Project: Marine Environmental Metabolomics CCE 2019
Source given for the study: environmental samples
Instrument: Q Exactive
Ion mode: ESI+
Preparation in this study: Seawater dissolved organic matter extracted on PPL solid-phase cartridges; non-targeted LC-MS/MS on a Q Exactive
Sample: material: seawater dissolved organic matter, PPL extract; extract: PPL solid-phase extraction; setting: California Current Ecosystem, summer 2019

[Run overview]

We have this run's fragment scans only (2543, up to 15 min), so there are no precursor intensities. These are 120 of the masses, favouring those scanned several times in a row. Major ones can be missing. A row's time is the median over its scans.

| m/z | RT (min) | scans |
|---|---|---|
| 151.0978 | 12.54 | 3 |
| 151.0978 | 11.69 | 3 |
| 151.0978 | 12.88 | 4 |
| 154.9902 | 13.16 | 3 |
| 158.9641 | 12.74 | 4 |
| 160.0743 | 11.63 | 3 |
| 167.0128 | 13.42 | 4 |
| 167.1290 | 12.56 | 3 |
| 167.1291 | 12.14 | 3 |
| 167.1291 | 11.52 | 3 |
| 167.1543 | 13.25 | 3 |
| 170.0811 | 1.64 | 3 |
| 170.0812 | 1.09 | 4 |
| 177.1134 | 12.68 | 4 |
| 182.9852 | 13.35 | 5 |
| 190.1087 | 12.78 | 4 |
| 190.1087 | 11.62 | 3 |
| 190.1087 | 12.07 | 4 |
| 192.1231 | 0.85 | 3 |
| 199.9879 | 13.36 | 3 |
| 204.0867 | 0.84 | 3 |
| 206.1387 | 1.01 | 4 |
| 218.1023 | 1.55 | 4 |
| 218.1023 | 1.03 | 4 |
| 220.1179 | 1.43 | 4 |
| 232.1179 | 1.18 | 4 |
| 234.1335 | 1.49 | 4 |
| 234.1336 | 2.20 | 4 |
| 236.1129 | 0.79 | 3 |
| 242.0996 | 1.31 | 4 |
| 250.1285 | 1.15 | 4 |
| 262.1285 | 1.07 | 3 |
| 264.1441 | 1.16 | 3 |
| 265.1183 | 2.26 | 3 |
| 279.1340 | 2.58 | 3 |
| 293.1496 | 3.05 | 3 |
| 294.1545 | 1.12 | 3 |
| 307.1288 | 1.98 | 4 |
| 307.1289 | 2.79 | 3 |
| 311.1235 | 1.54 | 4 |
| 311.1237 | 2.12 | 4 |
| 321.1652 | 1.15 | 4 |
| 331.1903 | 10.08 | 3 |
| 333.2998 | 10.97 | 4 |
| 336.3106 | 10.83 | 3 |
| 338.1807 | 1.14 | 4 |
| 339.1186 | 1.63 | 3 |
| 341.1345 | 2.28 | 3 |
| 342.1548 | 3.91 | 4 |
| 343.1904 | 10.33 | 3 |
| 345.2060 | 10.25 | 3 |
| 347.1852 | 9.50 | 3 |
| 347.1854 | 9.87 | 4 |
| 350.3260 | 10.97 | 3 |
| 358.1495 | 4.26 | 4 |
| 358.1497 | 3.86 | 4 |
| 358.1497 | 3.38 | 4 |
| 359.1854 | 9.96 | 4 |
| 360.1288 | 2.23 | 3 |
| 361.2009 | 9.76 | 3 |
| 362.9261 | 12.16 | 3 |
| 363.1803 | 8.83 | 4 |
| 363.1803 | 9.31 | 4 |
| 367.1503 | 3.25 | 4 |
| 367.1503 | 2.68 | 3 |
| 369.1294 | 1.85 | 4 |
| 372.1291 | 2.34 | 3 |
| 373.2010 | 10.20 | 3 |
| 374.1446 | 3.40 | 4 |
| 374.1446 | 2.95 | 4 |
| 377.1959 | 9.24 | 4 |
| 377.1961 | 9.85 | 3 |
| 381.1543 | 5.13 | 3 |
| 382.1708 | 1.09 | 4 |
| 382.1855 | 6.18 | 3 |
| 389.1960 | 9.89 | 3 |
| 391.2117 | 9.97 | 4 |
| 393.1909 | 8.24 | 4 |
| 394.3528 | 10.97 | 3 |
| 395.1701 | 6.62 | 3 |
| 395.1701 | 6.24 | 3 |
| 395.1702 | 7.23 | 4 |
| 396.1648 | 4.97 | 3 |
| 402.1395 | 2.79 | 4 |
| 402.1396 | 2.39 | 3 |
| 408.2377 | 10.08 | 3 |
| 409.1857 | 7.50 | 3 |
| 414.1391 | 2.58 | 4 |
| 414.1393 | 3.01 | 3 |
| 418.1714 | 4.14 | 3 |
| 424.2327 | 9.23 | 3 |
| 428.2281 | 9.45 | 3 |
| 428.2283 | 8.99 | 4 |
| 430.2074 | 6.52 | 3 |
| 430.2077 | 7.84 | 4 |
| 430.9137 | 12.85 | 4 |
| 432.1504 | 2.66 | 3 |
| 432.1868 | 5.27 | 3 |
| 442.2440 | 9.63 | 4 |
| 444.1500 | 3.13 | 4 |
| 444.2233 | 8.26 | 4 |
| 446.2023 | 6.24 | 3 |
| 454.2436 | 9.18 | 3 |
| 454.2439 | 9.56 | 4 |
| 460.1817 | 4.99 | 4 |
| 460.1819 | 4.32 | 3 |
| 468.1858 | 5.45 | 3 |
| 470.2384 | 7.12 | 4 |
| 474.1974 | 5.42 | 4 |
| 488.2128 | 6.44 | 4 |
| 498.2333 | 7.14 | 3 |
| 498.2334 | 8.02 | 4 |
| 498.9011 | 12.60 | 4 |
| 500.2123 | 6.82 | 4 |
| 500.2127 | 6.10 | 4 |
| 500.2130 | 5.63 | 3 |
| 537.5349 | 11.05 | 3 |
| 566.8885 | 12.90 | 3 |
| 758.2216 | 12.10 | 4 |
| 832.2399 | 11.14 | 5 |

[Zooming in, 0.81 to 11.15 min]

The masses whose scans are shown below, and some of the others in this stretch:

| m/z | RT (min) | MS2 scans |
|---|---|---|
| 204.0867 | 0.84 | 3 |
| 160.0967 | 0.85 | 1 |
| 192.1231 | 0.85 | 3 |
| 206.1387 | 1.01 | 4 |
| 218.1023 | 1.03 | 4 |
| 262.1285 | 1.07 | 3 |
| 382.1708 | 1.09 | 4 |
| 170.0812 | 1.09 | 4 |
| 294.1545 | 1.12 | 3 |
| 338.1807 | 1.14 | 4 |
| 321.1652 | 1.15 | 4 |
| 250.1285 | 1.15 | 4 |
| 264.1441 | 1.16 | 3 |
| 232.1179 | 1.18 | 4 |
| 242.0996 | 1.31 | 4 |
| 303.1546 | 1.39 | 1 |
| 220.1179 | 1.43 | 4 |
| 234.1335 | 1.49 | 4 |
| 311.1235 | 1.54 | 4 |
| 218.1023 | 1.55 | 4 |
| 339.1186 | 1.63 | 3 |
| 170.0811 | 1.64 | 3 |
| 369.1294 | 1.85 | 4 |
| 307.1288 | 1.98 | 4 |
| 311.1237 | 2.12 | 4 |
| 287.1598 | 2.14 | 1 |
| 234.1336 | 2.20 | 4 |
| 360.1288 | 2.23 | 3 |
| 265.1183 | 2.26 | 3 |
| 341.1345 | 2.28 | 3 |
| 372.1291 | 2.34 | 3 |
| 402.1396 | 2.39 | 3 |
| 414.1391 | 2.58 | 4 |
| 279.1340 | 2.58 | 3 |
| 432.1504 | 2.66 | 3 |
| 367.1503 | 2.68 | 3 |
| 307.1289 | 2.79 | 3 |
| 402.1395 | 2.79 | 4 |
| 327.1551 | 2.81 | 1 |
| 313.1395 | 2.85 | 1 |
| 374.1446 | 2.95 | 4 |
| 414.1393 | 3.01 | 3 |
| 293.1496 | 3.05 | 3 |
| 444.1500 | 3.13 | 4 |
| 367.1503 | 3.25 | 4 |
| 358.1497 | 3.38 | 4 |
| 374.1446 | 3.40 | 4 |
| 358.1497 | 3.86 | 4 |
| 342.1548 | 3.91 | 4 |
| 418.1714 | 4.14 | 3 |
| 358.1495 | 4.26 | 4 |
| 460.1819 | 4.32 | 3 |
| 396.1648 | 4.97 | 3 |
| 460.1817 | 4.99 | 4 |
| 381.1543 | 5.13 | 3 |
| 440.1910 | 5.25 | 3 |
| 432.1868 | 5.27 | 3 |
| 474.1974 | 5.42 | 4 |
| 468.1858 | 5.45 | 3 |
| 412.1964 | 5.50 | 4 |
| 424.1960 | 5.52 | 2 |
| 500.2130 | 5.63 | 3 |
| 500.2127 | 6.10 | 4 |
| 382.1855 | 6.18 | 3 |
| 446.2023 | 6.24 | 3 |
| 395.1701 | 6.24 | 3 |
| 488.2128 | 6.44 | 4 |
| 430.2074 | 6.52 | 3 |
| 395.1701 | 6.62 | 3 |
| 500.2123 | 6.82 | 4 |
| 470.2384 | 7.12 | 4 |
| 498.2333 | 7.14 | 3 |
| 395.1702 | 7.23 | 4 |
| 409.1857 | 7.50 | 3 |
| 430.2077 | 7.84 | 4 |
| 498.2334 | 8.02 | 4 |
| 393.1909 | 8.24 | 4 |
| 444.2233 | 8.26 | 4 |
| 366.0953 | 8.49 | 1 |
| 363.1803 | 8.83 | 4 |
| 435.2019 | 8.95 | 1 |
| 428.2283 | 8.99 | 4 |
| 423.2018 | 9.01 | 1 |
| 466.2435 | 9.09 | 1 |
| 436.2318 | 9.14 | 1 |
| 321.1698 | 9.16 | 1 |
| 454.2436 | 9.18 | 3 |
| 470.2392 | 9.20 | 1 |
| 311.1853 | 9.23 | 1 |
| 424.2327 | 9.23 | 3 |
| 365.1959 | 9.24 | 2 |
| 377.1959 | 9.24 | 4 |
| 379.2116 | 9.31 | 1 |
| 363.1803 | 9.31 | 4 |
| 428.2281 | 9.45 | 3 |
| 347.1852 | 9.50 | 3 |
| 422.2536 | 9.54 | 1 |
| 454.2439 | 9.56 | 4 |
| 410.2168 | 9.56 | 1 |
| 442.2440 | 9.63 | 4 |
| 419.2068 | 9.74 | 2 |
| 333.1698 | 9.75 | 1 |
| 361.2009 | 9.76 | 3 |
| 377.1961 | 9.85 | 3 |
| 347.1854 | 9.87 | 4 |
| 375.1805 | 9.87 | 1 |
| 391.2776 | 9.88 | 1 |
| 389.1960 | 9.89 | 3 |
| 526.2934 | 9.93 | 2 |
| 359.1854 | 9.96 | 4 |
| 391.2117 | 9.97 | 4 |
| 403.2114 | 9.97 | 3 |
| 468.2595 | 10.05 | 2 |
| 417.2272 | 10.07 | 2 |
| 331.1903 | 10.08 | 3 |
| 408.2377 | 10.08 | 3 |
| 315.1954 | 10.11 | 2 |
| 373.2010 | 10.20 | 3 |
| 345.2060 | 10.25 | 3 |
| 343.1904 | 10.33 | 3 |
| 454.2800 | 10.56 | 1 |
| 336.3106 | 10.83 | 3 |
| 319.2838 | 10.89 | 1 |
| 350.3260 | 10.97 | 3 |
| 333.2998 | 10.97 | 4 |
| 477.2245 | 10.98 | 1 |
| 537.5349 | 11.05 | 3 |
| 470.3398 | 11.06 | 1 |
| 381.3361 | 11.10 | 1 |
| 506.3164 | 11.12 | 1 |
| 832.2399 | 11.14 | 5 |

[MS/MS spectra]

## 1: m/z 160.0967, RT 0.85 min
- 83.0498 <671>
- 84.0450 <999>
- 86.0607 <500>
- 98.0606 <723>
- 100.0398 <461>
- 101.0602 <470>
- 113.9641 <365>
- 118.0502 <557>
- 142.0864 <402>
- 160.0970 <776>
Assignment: The ion is C7H14NO3+.
Assigned peaks: 83.0498 = C5H7O+ loss of C2H7NO2; 84.0450 = C4H6NO+ loss of C3H8O2; 86.0607 = C4H8NO+ loss of C3H6O2; 98.0606 = C5H8NO+ loss of C2H6O2; 100.0398 = C4H6NO2+ loss of C3H8O; 101.0602 = C5H9O2+ loss of C2H5NO; 118.0502 = C4H8NO3+ loss of C3H6; 142.0864 = C7H12NO2+ loss of H2O; 160.0970 = precursor

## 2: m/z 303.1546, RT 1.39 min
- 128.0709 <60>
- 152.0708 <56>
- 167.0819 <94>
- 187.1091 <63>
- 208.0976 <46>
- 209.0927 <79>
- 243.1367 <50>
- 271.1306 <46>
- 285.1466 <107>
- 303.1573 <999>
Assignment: Ion formula probably C13H23N2O6+.
Assigned peaks: 128.0709 = C6H10NO2+; 152.0708 = C8H10NO2+; 167.0819 = C8H11N2O2+; 187.1091 = C8H15N2O3+; 208.0976 = C11H14NO3+; 209.0927 = C10H13N2O3+; 271.1306 = C12H19N2O5+ loss of CH4O; 285.1466 = C13H21N2O5+ loss of H2O; 303.1573 = precursor

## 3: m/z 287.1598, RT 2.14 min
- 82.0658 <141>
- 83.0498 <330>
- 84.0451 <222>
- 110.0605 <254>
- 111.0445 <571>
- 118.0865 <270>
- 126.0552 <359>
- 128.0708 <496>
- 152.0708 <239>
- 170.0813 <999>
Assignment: The ion is C13H23N2O5+.
Assigned peaks: 82.0658 = C5H8N+; 83.0498 = C5H7O+; 84.0451 = C4H6NO+; 110.0605 = C6H8NO+; 111.0445 = C6H7O2+; 118.0865 = C5H12NO2+; 126.0552 = C6H8NO2+; 128.0708 = C6H10NO2+; 152.0708 = C8H10NO2+; 170.0813 = C8H12NO3+

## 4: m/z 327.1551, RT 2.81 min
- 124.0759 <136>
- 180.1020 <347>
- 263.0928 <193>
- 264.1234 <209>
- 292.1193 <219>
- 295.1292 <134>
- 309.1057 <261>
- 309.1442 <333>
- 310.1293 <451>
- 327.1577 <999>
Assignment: The ion is C15H23N2O6+.
Assigned peaks: 124.0759 = C7H10NO+; 180.1020 = C10H14NO2+; 263.0928 = C14H15O5+; 264.1234 = C14H18NO4+ loss of CH5NO2; 292.1193 = C15H18NO5+ loss of H2O + NH3; 295.1292 = C14H19N2O5+ loss of CH4O; 310.1293 = C15H20NO6+ loss of NH3; 327.1577 = precursor

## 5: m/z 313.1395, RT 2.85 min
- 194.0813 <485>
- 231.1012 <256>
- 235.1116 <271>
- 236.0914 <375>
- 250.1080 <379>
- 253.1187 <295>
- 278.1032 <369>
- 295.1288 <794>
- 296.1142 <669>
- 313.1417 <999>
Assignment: The ion is C14H21N2O6+.
Assigned peaks: 194.0813 = C10H12NO3+; 250.1080 = C13H16NO4+ loss of CH5NO2; 253.1187 = C12H17N2O4+ loss of C2H4O2; 278.1032 = C14H16NO5+ loss of H2O + NH3; 295.1288 = C14H19N2O5+ loss of H2O; 296.1142 = C14H18NO6+ loss of NH3; 313.1417 = precursor

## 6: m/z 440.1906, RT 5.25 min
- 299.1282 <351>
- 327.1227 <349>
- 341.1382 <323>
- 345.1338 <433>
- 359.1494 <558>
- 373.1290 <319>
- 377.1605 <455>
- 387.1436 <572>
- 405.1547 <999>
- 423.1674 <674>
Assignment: C21H30NO9+; most likely C21H26O9 as [M+NH4]+. No structure assigned.
Assigned peaks: 299.1282 = C18H19O4+; 327.1227 = C19H19O5+; 345.1338 = C19H21O6+; 359.1494 = C20H23O6+; 373.1290 = C20H21O7+; 377.1605 = C20H25O7+ loss of CH5NO2; 405.1547 = C21H25O8+ loss of H2O + NH3; 423.1674 = C21H27O9+ loss of NH3

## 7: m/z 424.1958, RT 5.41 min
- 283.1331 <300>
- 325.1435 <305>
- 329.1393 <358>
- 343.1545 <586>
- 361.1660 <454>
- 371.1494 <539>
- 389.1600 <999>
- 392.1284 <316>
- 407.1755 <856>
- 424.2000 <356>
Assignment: The ion is C21H30NO8+.
Assigned peaks: 283.1331 = C18H19O3+; 325.1435 = C20H21O4+; 329.1393 = C19H21O5+; 343.1545 = C20H23O5+; 361.1660 = C20H25O6+ loss of CH5NO2; 371.1494 = C21H23O6+ loss of 2 H2O + NH3; 389.1600 = C21H25O7+ loss of H2O + NH3; 424.2000 = precursor

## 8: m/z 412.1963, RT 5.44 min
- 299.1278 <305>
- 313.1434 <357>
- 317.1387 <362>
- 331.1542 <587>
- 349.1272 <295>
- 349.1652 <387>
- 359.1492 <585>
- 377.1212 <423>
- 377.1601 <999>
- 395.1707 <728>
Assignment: C20H30NO8+; most likely C20H26O8 as [M+NH4]+. No structure assigned.
Assigned peaks: 299.1278 = C18H19O4+; 313.1434 = C19H21O4+; 317.1387 = C18H21O5+; 331.1542 = C19H23O5+; 349.1652 = C19H25O6+ loss of CH5NO2; 359.1492 = C20H23O6+ loss of 2 H2O + NH3; 377.1601 = C20H25O7+ loss of H2O + NH3; 395.1707 = C20H27O8+ loss of NH3

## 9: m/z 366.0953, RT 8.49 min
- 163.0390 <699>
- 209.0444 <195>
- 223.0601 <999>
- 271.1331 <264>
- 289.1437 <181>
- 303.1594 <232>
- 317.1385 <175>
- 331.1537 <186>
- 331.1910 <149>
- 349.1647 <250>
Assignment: No annotation.

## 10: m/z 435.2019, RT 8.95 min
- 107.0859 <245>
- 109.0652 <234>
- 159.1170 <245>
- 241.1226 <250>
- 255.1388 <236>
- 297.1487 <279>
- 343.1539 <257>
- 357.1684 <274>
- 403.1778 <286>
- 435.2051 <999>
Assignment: C23H31O8+; most likely C23H30O8 as [M+H]+. No structure assigned.
Assigned peaks: 107.0859 = C8H11+; 109.0652 = C7H9O+; 159.1170 = C12H15+; 241.1226 = C16H17O2+; 255.1388 = C17H19O2+; 297.1487 = C19H21O3+; 403.1778 = C22H27O7+ loss of CH4O; 435.2051 = precursor

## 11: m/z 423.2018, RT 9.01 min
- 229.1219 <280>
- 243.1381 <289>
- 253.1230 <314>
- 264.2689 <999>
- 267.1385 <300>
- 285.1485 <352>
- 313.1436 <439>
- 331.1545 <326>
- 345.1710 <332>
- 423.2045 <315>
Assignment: C22H31O8+; most likely C22H30O8 as [M+H]+. No structure assigned.
Assigned peaks: 243.1381 = C16H19O2+; 285.1485 = C18H21O3+; 313.1436 = C19H21O4+; 331.1545 = C19H23O5+ loss of C3H8O3; 345.1710 = C20H25O5+ loss of C2H6O3; 423.2045 = precursor

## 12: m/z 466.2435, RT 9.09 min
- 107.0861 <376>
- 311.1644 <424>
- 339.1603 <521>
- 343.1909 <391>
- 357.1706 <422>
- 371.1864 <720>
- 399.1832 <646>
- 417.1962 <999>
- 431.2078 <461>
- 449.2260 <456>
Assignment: C24H36NO8+; most likely C24H32O8 as [M+NH4]+. No structure assigned.
Assigned peaks: 107.0861 = C8H11+; 339.1603 = C21H23O4+; 343.1909 = C21H27O4+; 357.1706 = C21H25O5+; 371.1864 = C22H27O5+; 431.2078 = C24H31O7+ loss of H2O + NH3

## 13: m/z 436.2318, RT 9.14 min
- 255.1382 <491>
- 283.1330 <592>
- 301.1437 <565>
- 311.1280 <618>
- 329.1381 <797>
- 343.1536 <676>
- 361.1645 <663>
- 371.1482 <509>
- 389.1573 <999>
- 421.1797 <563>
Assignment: The ion is C23H34NO7+. This scan alone may not settle the call.

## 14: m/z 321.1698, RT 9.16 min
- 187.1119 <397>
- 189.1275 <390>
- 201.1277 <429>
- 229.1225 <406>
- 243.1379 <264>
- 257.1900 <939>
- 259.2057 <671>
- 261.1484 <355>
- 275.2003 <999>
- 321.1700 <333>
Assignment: Ion formula probably C18H25O5+.
Assigned peaks: 187.1119 = C13H15O+; 189.1275 = C13H17O+; 201.1277 = C14H17O+; 229.1225 = C15H17O2+ loss of C3H8O3; 243.1379 = C16H19O2+ loss of C2H6O3; 321.1700 = precursor

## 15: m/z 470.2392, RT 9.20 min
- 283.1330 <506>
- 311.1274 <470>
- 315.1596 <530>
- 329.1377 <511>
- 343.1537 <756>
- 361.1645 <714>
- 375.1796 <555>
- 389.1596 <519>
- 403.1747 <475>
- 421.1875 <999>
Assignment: C23H36NO9+; most likely C23H32O9 as [M+NH4]+. No structure assigned.

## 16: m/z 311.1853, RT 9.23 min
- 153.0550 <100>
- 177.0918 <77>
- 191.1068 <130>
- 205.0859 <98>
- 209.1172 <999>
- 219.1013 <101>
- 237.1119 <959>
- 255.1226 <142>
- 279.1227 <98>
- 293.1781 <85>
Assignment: C17H27O5+; most likely C17H26O5 as [M+H]+. No structure assigned.
Assigned peaks: 153.0550 = C8H9O3+; 177.0918 = C11H13O2+; 191.1068 = C12H15O2+; 209.1172 = C12H17O3+

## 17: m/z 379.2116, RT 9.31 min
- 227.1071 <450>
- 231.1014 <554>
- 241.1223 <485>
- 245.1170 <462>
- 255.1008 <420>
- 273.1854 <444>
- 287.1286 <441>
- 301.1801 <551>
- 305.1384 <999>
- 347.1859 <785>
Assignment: C21H31O6+; most likely C21H30O6 as [M+H]+. No structure assigned.
Assigned peaks: 231.1014 = C14H15O3+; 273.1854 = C18H25O2+; 301.1801 = C19H25O3+ loss of C2H6O3; 305.1384 = C17H21O5+ loss of C4H10O; 347.1859 = C20H27O5+ loss of CH4O

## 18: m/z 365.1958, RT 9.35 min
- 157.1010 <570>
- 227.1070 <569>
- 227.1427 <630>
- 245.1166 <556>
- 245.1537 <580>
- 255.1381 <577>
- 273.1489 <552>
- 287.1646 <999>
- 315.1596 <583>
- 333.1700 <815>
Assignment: C20H29O6+; most likely C20H28O6 as [M+H]+. No structure assigned.
Assigned peaks: 157.1010 = C12H13+; 245.1537 = C16H21O2+; 255.1381 = C17H19O2+; 273.1489 = C17H21O3+ loss of C3H8O3; 287.1646 = C18H23O3+ loss of C2H6O3; 315.1596 = C19H23O4+; 333.1700 = C19H25O5+ loss of CH4O
Ranked candidates for C20H28O6 [M+H]+: Penioxalicin, C=C1CC2OC(=O)C(C)C2C(C)(CC(=O)O)C1CCC(C)=C(C)C(=O)O 7%; COC(=O)C1(C)CCCC2(C)C(CCC3=CC(=O)OC3)OC(=O)CCC12 4%; CCCC1=C(C(=O)OC)OC23CCCCC12OC(C(=O)OC)=C3CCC 3%; not listed 86%

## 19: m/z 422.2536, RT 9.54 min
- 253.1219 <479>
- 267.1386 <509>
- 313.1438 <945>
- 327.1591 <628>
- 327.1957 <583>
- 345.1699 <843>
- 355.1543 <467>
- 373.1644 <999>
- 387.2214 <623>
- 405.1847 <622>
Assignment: C23H36NO6+; most likely C23H32O6 as [M+NH4]+. No structure assigned.

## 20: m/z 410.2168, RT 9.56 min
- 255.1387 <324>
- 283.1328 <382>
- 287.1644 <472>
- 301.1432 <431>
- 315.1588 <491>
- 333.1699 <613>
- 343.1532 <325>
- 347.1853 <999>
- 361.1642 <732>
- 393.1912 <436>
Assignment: C21H32NO7+; most likely C21H28O7 as [M+NH4]+. No structure assigned.
Assigned peaks: 283.1328 = C18H19O3+; 287.1644 = C18H23O3+; 333.1699 = C19H25O5+ loss of C2H7NO2; 347.1853 = C20H27O5+ loss of CH5NO2; 393.1912 = C21H29O7+ loss of NH3

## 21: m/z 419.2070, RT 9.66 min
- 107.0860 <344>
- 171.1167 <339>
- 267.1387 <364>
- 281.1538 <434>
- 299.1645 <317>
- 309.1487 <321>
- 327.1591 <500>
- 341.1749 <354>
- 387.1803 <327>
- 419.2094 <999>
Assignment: The ion is C23H31O7+.
Assigned peaks: 107.0860 = C8H11+; 171.1167 = C13H15+; 267.1387 = C18H19O2+; 281.1538 = C19H21O2+; 299.1645 = C19H23O3+; 309.1487 = C20H21O3+; 327.1591 = C20H23O4+ loss of C3H8O3; 341.1749 = C21H25O4+ loss of C2H6O3; 387.1803 = C22H27O6+ loss of CH4O; 419.2094 = precursor

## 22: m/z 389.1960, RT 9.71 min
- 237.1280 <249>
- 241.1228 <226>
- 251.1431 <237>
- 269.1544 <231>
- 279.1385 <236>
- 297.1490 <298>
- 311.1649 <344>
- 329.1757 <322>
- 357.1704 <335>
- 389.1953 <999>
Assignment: The ion is C22H29O6+.
Assigned peaks: 237.1280 = C17H17O+; 241.1228 = C16H17O2+; 251.1431 = C18H19O+; 269.1544 = C18H21O2+; 279.1385 = C19H19O2+; 297.1490 = C19H21O3+ loss of C3H8O3; 311.1649 = C20H23O3+ loss of C2H6O3; 329.1757 = C20H25O4+ loss of C2H4O2; 357.1704 = C21H25O5+ loss of CH4O; 389.1953 = precursor

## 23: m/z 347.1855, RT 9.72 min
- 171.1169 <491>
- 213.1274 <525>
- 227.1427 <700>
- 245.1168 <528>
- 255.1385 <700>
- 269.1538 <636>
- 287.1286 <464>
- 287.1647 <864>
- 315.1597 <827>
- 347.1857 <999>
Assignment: The ion is C20H27O5+.
Assigned peaks: 171.1169 = C13H15+; 213.1274 = C15H17O+; 255.1385 = C17H19O2+ loss of C3H8O3; 269.1538 = C18H21O2+ loss of C2H6O3; 287.1286 = C17H19O4+ loss of C3H8O; 287.1647 = C18H23O3+ loss of C2H4O2; 315.1597 = C19H23O4+ loss of CH4O; 347.1857 = precursor

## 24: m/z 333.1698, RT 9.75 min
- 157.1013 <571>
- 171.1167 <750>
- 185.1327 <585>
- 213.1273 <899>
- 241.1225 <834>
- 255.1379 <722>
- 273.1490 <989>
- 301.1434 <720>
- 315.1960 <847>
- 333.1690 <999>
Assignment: The ion is C19H25O5+.
Assigned peaks: 157.1013 = C12H13+; 171.1167 = C13H15+; 185.1327 = C14H17+; 213.1273 = C15H17O+; 241.1225 = C16H17O2+ loss of C3H8O3; 255.1379 = C17H19O2+ loss of C2H6O3; 273.1490 = C17H21O3+ loss of C2H4O2; 301.1434 = C18H21O4+ loss of CH4O; 333.1690 = precursor

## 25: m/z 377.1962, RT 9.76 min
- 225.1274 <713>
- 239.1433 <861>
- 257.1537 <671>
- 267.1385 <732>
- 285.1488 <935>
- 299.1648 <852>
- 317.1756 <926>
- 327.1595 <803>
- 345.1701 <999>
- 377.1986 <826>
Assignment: The ion is C21H29O6+.
Assigned peaks: 225.1274 = C16H17O+; 239.1433 = C17H19O+; 257.1537 = C17H21O2+; 267.1385 = C18H19O2+; 285.1488 = C18H21O3+ loss of C3H8O3; 299.1648 = C19H23O3+ loss of C2H6O3; 317.1756 = C19H25O4+ loss of C2H4O2; 327.1595 = C20H23O4+; 345.1701 = C20H25O5+ loss of CH4O; 377.1986 = precursor

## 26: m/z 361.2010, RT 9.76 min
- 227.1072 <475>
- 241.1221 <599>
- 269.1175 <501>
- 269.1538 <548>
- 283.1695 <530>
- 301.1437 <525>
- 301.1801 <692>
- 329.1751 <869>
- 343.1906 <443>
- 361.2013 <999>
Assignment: The ion is C21H29O5+.
Assigned peaks: 227.1072 = C15H15O2+; 269.1538 = C18H21O2+ loss of C3H8O3; 283.1695 = C19H23O2+ loss of C2H6O3; 301.1437 = C18H21O4+ loss of C3H8O; 301.1801 = C19H25O3+ loss of C2H4O2; 329.1751 = C20H25O4+ loss of CH4O; 343.1906 = C21H27O4+ loss of H2O; 361.2013 = precursor

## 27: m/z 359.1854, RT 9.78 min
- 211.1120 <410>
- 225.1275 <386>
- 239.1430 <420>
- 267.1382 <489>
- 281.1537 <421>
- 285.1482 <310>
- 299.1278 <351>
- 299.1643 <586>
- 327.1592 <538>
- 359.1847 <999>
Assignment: The ion is C21H27O5+.
Assigned peaks: 211.1120 = C15H15O+; 225.1275 = C16H17O+; 239.1430 = C17H19O+; 267.1382 = C18H19O2+ loss of C3H8O3; 281.1537 = C19H21O2+ loss of C2H6O3; 299.1278 = C18H19O4+ loss of C3H8O; 299.1643 = C19H23O3+ loss of C2H4O2; 327.1592 = C20H23O4+ loss of CH4O; 359.1847 = precursor

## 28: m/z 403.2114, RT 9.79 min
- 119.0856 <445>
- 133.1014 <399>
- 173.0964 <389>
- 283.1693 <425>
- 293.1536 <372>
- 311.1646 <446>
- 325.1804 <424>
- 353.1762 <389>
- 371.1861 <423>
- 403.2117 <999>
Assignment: The ion is C23H31O6+.
Assigned peaks: 119.0856 = C9H11+; 133.1014 = C10H13+; 173.0964 = C12H13O+; 283.1693 = C19H23O2+; 293.1536 = C20H21O2+; 311.1646 = C20H23O3+ loss of C3H8O3; 325.1804 = C21H25O3+ loss of C2H6O3; 353.1762 = C22H25O4+; 371.1861 = C22H27O5+ loss of CH4O; 403.2117 = precursor

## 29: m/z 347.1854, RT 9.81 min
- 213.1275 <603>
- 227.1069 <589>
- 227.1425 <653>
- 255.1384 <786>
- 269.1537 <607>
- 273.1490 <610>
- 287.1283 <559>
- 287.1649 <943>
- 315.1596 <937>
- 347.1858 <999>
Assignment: The ion is C20H27O5+.
Assigned peaks: 213.1275 = C15H17O+; 227.1069 = C15H15O2+; 255.1384 = C17H19O2+ loss of C3H8O3; 269.1537 = C18H21O2+ loss of C2H6O3; 273.1490 = C17H21O3+ loss of C3H6O2; 287.1283 = C17H19O4+ loss of C3H8O; 287.1649 = C18H23O3+ loss of C2H4O2; 315.1596 = C19H23O4+ loss of CH4O; 347.1858 = precursor

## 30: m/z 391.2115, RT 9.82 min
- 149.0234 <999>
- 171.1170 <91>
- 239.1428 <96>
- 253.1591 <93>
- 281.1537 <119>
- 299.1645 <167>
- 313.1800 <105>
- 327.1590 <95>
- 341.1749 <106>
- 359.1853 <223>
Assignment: The ion is C22H31O6+.
Assigned peaks: 149.0234 = C8H5O3+; 171.1170 = C13H15+; 253.1591 = C18H21O+; 281.1537 = C19H21O2+; 299.1645 = C19H23O3+ loss of C3H8O3; 313.1800 = C20H25O3+ loss of C2H6O3; 327.1590 = C20H23O4+; 341.1749 = C21H25O4+; 359.1853 = C21H27O5+ loss of CH4O

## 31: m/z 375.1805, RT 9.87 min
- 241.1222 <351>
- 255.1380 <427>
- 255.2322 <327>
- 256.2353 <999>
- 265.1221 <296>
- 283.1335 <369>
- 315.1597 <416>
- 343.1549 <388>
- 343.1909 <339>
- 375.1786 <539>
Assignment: Precursor loses CH4O to 343.1549, C2H4O2 to 315.1597.

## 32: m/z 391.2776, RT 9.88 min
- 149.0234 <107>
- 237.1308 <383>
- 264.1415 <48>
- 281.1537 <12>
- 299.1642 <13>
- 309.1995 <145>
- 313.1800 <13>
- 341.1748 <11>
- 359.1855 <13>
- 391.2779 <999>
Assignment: Candidate ion formulas, none certain: C23H39N2OS+ 0.15.

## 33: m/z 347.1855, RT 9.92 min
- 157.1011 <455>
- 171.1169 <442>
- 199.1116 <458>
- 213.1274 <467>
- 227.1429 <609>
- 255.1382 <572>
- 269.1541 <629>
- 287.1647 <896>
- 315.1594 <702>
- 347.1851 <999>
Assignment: The ion is C20H27O5+. Possibly formed in the source.
Assigned peaks: 157.1011 = C12H13+; 171.1169 = C13H15+; 199.1116 = C14H15O+; 213.1274 = C15H17O+; 227.1429 = C16H19O+; 255.1382 = C17H19O2+ loss of C3H8O3; 269.1541 = C18H21O2+ loss of C2H6O3; 287.1647 = C18H23O3+ loss of C2H4O2; 315.1594 = C19H23O4+ loss of CH4O; 347.1851 = precursor

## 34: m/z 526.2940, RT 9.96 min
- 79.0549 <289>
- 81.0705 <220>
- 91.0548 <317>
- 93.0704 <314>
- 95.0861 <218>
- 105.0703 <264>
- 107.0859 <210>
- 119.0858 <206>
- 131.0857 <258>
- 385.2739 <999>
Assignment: LPE 22:6, C27H44NO7P, [M+H]+; lysophosphatidylethanolamine by its class-specific fragments.
Assigned peaks: 79.0549 = C6H7+; 81.0705 = C6H9+; 91.0548 = C7H7+; 93.0704 = C7H9+; 95.0861 = C7H11+; 105.0703 = C8H9+; 107.0859 = C8H11+; 119.0858 = C9H11+; 131.0857 = C10H11+

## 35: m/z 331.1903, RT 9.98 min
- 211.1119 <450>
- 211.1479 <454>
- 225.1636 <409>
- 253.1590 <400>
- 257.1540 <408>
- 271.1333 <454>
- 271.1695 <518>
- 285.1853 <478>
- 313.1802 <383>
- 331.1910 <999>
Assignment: The ion is C20H27O4+.
Assigned peaks: 211.1119 = C15H15O+; 225.1636 = C17H21+; 253.1590 = C18H21O+ loss of C2H6O3; 257.1540 = C17H21O2+ loss of C3H6O2; 271.1333 = C17H19O3+ loss of C3H8O; 271.1695 = C18H23O2+ loss of C2H4O2; 285.1853 = C19H25O2+ loss of CH2O2; 313.1802 = C20H25O3+ loss of H2O; 331.1910 = precursor

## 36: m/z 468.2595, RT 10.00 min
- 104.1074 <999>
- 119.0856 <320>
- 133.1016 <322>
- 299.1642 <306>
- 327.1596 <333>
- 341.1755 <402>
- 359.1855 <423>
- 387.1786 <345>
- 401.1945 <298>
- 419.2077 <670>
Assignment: The ion is C24H38NO8+.
Assigned peaks: 119.0856 = C9H11+; 133.1016 = C10H13+; 341.1755 = C21H25O4+; 359.1855 = C21H27O5+; 419.2077 = C23H31O7+

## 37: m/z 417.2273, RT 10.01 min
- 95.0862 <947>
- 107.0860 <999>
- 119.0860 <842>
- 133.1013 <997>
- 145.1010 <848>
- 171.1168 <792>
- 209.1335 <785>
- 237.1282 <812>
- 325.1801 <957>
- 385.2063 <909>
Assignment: The ion is C24H33O6+.
Assigned peaks: 95.0862 = C7H11+; 107.0860 = C8H11+; 119.0860 = C9H11+; 133.1013 = C10H13+; 145.1010 = C11H13+; 171.1168 = C13H15+; 209.1335 = C16H17+; 237.1282 = C17H17O+; 325.1801 = C21H25O3+ loss of C3H8O3

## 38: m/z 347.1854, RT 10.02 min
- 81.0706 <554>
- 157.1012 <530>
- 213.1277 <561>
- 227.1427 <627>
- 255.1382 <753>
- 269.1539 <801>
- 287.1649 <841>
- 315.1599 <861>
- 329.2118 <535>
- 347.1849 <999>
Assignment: The ion is C20H27O5+.
Assigned peaks: 81.0706 = C6H9+; 157.1012 = C12H13+; 213.1277 = C15H17O+; 255.1382 = C17H19O2+ loss of C3H8O3; 269.1539 = C18H21O2+ loss of C2H6O3; 287.1649 = C18H23O3+ loss of C2H4O2; 315.1599 = C19H23O4+ loss of CH4O; 347.1849 = precursor

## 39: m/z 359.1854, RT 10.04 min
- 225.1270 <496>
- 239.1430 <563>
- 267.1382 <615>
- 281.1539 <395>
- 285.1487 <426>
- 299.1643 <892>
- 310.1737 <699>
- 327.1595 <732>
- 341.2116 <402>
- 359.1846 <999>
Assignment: The ion is C21H27O5+.
Assigned peaks: 239.1430 = C17H19O+; 267.1382 = C18H19O2+ loss of C3H8O3; 281.1539 = C19H21O2+ loss of C2H6O3; 285.1487 = C18H21O3+ loss of C3H6O2; 299.1643 = C19H23O3+ loss of C2H4O2; 327.1595 = C20H23O4+ loss of CH4O; 359.1846 = precursor

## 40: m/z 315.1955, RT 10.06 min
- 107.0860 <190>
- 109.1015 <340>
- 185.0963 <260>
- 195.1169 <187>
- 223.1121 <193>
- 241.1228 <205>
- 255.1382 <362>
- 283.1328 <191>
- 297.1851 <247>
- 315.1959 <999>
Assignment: The ion is C20H27O3+.
Assigned peaks: 107.0860 = C8H11+; 109.1015 = C8H13+; 185.0963 = C13H13O+; 195.1169 = C15H15+; 241.1228 = C16H17O2+ loss of C4H10O; 255.1382 = C17H19O2+ loss of C3H8O; 297.1851 = C20H25O2+ loss of H2O; 315.1959 = precursor

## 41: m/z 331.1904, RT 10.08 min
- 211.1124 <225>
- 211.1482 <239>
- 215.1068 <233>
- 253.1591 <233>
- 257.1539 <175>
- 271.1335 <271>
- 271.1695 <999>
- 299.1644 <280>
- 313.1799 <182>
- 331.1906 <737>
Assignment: The ion is C20H27O4+.
Assigned peaks: 211.1124 = C15H15O+; 211.1482 = C16H19+; 215.1068 = C14H15O2+; 253.1591 = C18H21O+ loss of C2H6O3; 257.1539 = C17H21O2+ loss of C3H6O2; 271.1335 = C17H19O3+ loss of C3H8O; 271.1695 = C18H23O2+ loss of C2H4O2; 299.1644 = C19H23O3+ loss of CH4O; 313.1799 = C20H25O3+ loss of H2O; 331.1906 = precursor

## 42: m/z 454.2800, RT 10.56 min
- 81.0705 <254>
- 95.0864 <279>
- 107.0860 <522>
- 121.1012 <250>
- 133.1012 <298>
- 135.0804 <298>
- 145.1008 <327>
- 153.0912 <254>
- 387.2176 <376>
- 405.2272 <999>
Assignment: C24H40NO7+; most likely C24H36O7 as [M+NH4]+. No structure assigned.
Assigned peaks: 81.0705 = C6H9+; 95.0864 = C7H11+; 107.0860 = C8H11+; 121.1012 = C9H13+; 133.1012 = C10H13+; 135.0804 = C9H11O+; 145.1008 = C11H13+; 153.0912 = C9H13O2+; 387.2176 = C23H31O5+; 405.2272 = C23H33O6+

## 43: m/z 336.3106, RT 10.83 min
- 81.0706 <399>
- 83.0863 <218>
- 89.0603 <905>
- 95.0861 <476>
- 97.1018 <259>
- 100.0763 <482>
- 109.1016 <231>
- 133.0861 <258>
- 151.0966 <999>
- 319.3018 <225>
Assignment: The ion is C18H42NO4+.
Assigned peaks: 81.0706 = C6H9+; 83.0863 = C6H11+; 95.0861 = C7H11+; 97.1018 = C7H13+; 109.1016 = C8H13+; 151.0966 = C6H15O4+

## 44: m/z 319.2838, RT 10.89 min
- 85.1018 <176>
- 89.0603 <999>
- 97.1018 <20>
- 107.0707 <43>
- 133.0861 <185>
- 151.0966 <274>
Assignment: Formula C18H38O4, ion [M+H]+. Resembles Triethylene Glycol Monododecyl Ether (CCCCCCCCCCCCOCCOCCOCCO) but not peak for peak; possibly an isomer. Chain isomers are possible.
Assigned peaks: 85.1018 = C6H13+; 97.1018 = C7H13+; 107.0707 = C4H11O3+; 151.0966 = C6H15O4+

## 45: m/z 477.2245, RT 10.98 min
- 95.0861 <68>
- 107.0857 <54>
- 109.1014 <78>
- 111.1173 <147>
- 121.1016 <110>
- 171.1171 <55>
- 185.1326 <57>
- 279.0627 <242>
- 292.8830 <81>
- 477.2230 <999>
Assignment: Small ions: 171.1171 C13H15+, 121.1016 C9H13+, 111.1173 C8H15+, 109.1014 C8H13+, 107.0857 C8H11+, 95.0861 C7H11+.

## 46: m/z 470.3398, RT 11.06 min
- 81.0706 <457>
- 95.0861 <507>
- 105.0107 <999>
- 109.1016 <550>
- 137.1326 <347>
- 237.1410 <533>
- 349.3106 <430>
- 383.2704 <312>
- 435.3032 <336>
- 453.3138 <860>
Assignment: Precursor loses NH3 to 453.3138, H2O + NH3 to 435.3032. Small ions: 137.1326 C10H17+, 109.1016 C8H13+, 95.0861 C7H11+, 81.0706 C6H9+. Candidate ion formulas, none certain: C26H49NO4P+ 0.11.

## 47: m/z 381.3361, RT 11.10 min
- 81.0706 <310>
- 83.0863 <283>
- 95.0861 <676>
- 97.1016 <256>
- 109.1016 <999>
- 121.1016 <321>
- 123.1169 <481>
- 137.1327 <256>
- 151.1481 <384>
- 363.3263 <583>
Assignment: The ion is C24H45O3+.
Assigned peaks: 81.0706 = C6H9+; 83.0863 = C6H11+; 95.0861 = C7H11+; 97.1016 = C7H13+; 109.1016 = C8H13+; 121.1016 = C9H13+; 123.1169 = C9H15+; 137.1327 = C10H17+; 151.1481 = C11H19+; 363.3263 = C24H43O2+ loss of H2O

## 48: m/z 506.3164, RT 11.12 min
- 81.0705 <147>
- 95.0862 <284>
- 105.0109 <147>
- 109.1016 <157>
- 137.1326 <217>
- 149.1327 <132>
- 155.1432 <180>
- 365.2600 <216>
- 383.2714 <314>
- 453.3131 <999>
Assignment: Small ions: 155.1432 C10H19O+, 149.1327 C11H17+, 137.1326 C10H17+, 109.1016 C8H13+, 95.0862 C7H11+, 81.0705 C6H9+.

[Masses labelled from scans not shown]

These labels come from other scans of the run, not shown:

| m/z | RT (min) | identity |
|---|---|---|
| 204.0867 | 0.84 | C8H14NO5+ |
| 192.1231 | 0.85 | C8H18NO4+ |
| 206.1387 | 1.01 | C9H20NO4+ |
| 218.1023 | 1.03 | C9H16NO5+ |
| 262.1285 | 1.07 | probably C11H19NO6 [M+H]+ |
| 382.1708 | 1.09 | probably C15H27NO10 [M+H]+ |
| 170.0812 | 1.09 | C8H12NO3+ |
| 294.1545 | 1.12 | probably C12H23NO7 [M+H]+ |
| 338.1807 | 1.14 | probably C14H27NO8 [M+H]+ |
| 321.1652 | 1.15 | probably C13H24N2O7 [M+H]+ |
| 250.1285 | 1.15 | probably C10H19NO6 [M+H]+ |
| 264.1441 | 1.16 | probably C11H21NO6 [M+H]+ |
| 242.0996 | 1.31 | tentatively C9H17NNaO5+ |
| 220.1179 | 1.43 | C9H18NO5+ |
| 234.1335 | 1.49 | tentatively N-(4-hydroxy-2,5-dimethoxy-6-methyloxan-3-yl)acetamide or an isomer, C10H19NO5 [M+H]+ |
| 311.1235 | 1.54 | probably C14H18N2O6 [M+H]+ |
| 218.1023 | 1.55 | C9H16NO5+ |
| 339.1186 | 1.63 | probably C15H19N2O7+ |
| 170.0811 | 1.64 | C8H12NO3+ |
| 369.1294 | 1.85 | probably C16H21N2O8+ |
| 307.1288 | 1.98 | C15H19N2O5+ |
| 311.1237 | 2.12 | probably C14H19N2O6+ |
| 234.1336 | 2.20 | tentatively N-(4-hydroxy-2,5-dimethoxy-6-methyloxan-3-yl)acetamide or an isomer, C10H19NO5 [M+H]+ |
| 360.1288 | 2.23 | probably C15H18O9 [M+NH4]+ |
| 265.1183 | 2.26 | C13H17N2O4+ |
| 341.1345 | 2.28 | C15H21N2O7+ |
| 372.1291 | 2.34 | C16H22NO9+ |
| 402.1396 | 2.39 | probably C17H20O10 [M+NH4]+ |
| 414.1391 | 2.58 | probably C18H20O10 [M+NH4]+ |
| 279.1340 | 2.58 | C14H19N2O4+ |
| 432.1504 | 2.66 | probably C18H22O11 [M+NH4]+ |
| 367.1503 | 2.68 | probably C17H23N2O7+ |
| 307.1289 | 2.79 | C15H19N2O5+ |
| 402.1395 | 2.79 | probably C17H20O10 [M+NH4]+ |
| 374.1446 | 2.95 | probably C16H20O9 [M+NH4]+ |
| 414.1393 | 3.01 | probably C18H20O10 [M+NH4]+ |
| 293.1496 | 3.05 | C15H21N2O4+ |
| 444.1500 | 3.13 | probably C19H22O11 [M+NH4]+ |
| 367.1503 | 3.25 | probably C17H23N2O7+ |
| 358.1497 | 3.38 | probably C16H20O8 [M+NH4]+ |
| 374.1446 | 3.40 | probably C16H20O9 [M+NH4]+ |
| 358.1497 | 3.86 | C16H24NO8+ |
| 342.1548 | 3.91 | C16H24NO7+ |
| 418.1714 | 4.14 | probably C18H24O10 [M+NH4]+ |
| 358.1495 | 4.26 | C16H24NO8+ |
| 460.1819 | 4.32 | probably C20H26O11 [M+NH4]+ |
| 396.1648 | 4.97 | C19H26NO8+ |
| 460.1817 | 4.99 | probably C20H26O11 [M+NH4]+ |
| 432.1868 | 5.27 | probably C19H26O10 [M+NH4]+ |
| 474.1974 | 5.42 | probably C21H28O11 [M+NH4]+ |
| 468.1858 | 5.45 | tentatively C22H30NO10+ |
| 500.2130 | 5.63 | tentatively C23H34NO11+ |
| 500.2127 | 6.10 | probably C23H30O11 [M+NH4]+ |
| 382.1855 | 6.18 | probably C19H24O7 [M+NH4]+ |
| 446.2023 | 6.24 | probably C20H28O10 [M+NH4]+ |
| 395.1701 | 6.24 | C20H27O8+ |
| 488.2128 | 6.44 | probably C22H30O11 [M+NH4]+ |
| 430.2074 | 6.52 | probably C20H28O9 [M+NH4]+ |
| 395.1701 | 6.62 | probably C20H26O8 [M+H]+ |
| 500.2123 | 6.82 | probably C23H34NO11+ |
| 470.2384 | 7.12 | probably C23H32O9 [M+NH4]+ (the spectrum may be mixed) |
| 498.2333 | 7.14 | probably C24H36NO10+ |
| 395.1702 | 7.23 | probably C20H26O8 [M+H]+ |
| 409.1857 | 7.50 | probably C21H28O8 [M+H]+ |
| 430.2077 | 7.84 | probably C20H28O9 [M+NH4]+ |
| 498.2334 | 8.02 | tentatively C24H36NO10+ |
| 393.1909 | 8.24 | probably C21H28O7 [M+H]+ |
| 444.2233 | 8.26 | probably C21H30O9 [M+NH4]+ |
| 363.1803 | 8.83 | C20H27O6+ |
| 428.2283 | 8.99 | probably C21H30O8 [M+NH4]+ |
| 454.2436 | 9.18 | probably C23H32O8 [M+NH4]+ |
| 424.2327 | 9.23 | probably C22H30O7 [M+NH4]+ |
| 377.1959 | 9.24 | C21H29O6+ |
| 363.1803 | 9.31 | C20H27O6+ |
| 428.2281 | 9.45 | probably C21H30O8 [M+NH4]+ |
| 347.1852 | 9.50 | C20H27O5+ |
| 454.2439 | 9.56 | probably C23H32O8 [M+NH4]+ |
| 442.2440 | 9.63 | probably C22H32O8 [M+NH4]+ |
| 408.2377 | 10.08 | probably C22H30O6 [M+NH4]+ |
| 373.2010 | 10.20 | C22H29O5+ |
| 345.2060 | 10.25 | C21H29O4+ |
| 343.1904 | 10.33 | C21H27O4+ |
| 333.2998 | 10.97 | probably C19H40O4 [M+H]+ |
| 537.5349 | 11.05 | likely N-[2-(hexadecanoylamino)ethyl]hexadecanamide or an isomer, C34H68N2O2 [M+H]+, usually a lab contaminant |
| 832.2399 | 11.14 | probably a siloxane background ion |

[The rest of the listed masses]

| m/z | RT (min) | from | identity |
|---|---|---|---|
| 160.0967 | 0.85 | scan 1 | C7H14NO3+ |
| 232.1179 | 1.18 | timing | probably [M+H-H2O]+ of the molecule that gives 250.1285 (C10H19NO6) |
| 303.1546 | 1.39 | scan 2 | tentatively C13H23N2O6+ |
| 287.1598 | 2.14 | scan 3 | C13H23N2O5+ |
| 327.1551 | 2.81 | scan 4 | C15H23N2O6+ |
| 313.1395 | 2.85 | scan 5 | C14H21N2O6+ |
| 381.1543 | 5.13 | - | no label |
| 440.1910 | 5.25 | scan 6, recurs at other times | probably C21H26O9 [M+NH4]+ (perhaps background, or a peak's tail) |
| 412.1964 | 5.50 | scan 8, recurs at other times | probably C20H26O8 [M+NH4]+ (perhaps background, or a peak's tail) |
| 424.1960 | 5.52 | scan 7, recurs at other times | C21H30NO8+ (perhaps background, or a peak's tail) |
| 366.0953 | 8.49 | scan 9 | no label |
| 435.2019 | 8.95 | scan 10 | probably C23H30O8 [M+H]+ |
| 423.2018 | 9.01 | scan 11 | probably C22H30O8 [M+H]+ |
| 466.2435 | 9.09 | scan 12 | probably C24H32O8 [M+NH4]+ |
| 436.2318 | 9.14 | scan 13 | probably C23H34NO7+ |
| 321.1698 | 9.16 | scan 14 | tentatively C18H25O5+ |
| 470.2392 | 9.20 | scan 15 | probably C23H32O9 [M+NH4]+ |
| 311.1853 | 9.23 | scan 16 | probably C17H26O5 [M+H]+ |
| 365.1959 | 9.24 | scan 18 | probably C20H28O6 [M+H]+ |
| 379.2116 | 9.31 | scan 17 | probably C21H30O6 [M+H]+ |
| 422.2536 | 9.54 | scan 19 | probably C23H32O6 [M+NH4]+ |
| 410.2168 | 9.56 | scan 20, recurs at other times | probably C21H28O7 [M+NH4]+ (perhaps background, or a peak's tail) |
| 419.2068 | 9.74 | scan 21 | C23H31O7+ |
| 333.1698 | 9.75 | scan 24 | C19H25O5+ |
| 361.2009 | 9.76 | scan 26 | C21H29O5+ |
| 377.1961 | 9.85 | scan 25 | C21H29O6+ |
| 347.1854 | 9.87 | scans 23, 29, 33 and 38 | C20H27O5+ |
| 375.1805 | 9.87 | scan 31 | no label |
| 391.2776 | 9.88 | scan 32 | no label |
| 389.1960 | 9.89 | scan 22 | C22H29O6+ |
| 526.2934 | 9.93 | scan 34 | LPE 22:6, C27H44NO7P [M+H]+ |
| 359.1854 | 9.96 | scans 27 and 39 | C21H27O5+ |
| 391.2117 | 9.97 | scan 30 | C22H31O6+ |
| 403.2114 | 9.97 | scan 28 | C23H31O6+ |
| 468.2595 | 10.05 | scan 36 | C24H38NO8+ |
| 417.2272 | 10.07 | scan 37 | C24H33O6+ |
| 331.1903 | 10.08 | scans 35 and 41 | C20H27O4+ |
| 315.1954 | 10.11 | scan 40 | C20H27O3+ |
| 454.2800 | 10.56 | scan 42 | probably C24H36O7 [M+NH4]+ |
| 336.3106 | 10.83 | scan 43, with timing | probably [M+NH4]+ of the molecule that gives 319.2838 (tentatively Triethylene Glycol Monododecyl Ether or an isomer), usually a lab contaminant |
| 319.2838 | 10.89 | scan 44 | tentatively Triethylene Glycol Monododecyl Ether or an isomer, C18H38O4 [M+H]+, usually a lab contaminant |
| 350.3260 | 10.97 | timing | probably [M+NH4]+ of the molecule that gives 333.2998 (C19H40O4) |
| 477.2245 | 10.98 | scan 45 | no label |
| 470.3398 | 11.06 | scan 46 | no label |
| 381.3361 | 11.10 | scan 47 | C24H45O3+ |
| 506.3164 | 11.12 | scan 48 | no label |

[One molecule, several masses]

- At 1.15 min, 2 masses probably come from one molecule, C10H19NO6: 250.1285 [M+H]+ and 232.1179 [M+H-H2O]+.
- At 10.89 min, 2 masses probably come from one molecule, tentatively Triethylene Glycol Monododecyl Ether or an isomer (C18H38O4), usually a lab contaminant: 319.2838 [M+H]+ and 336.3106 [M+NH4]+.
- At 10.97 min, 2 masses probably come from one molecule, C19H40O4: 333.2998 [M+H]+ and 350.3260 [M+NH4]+.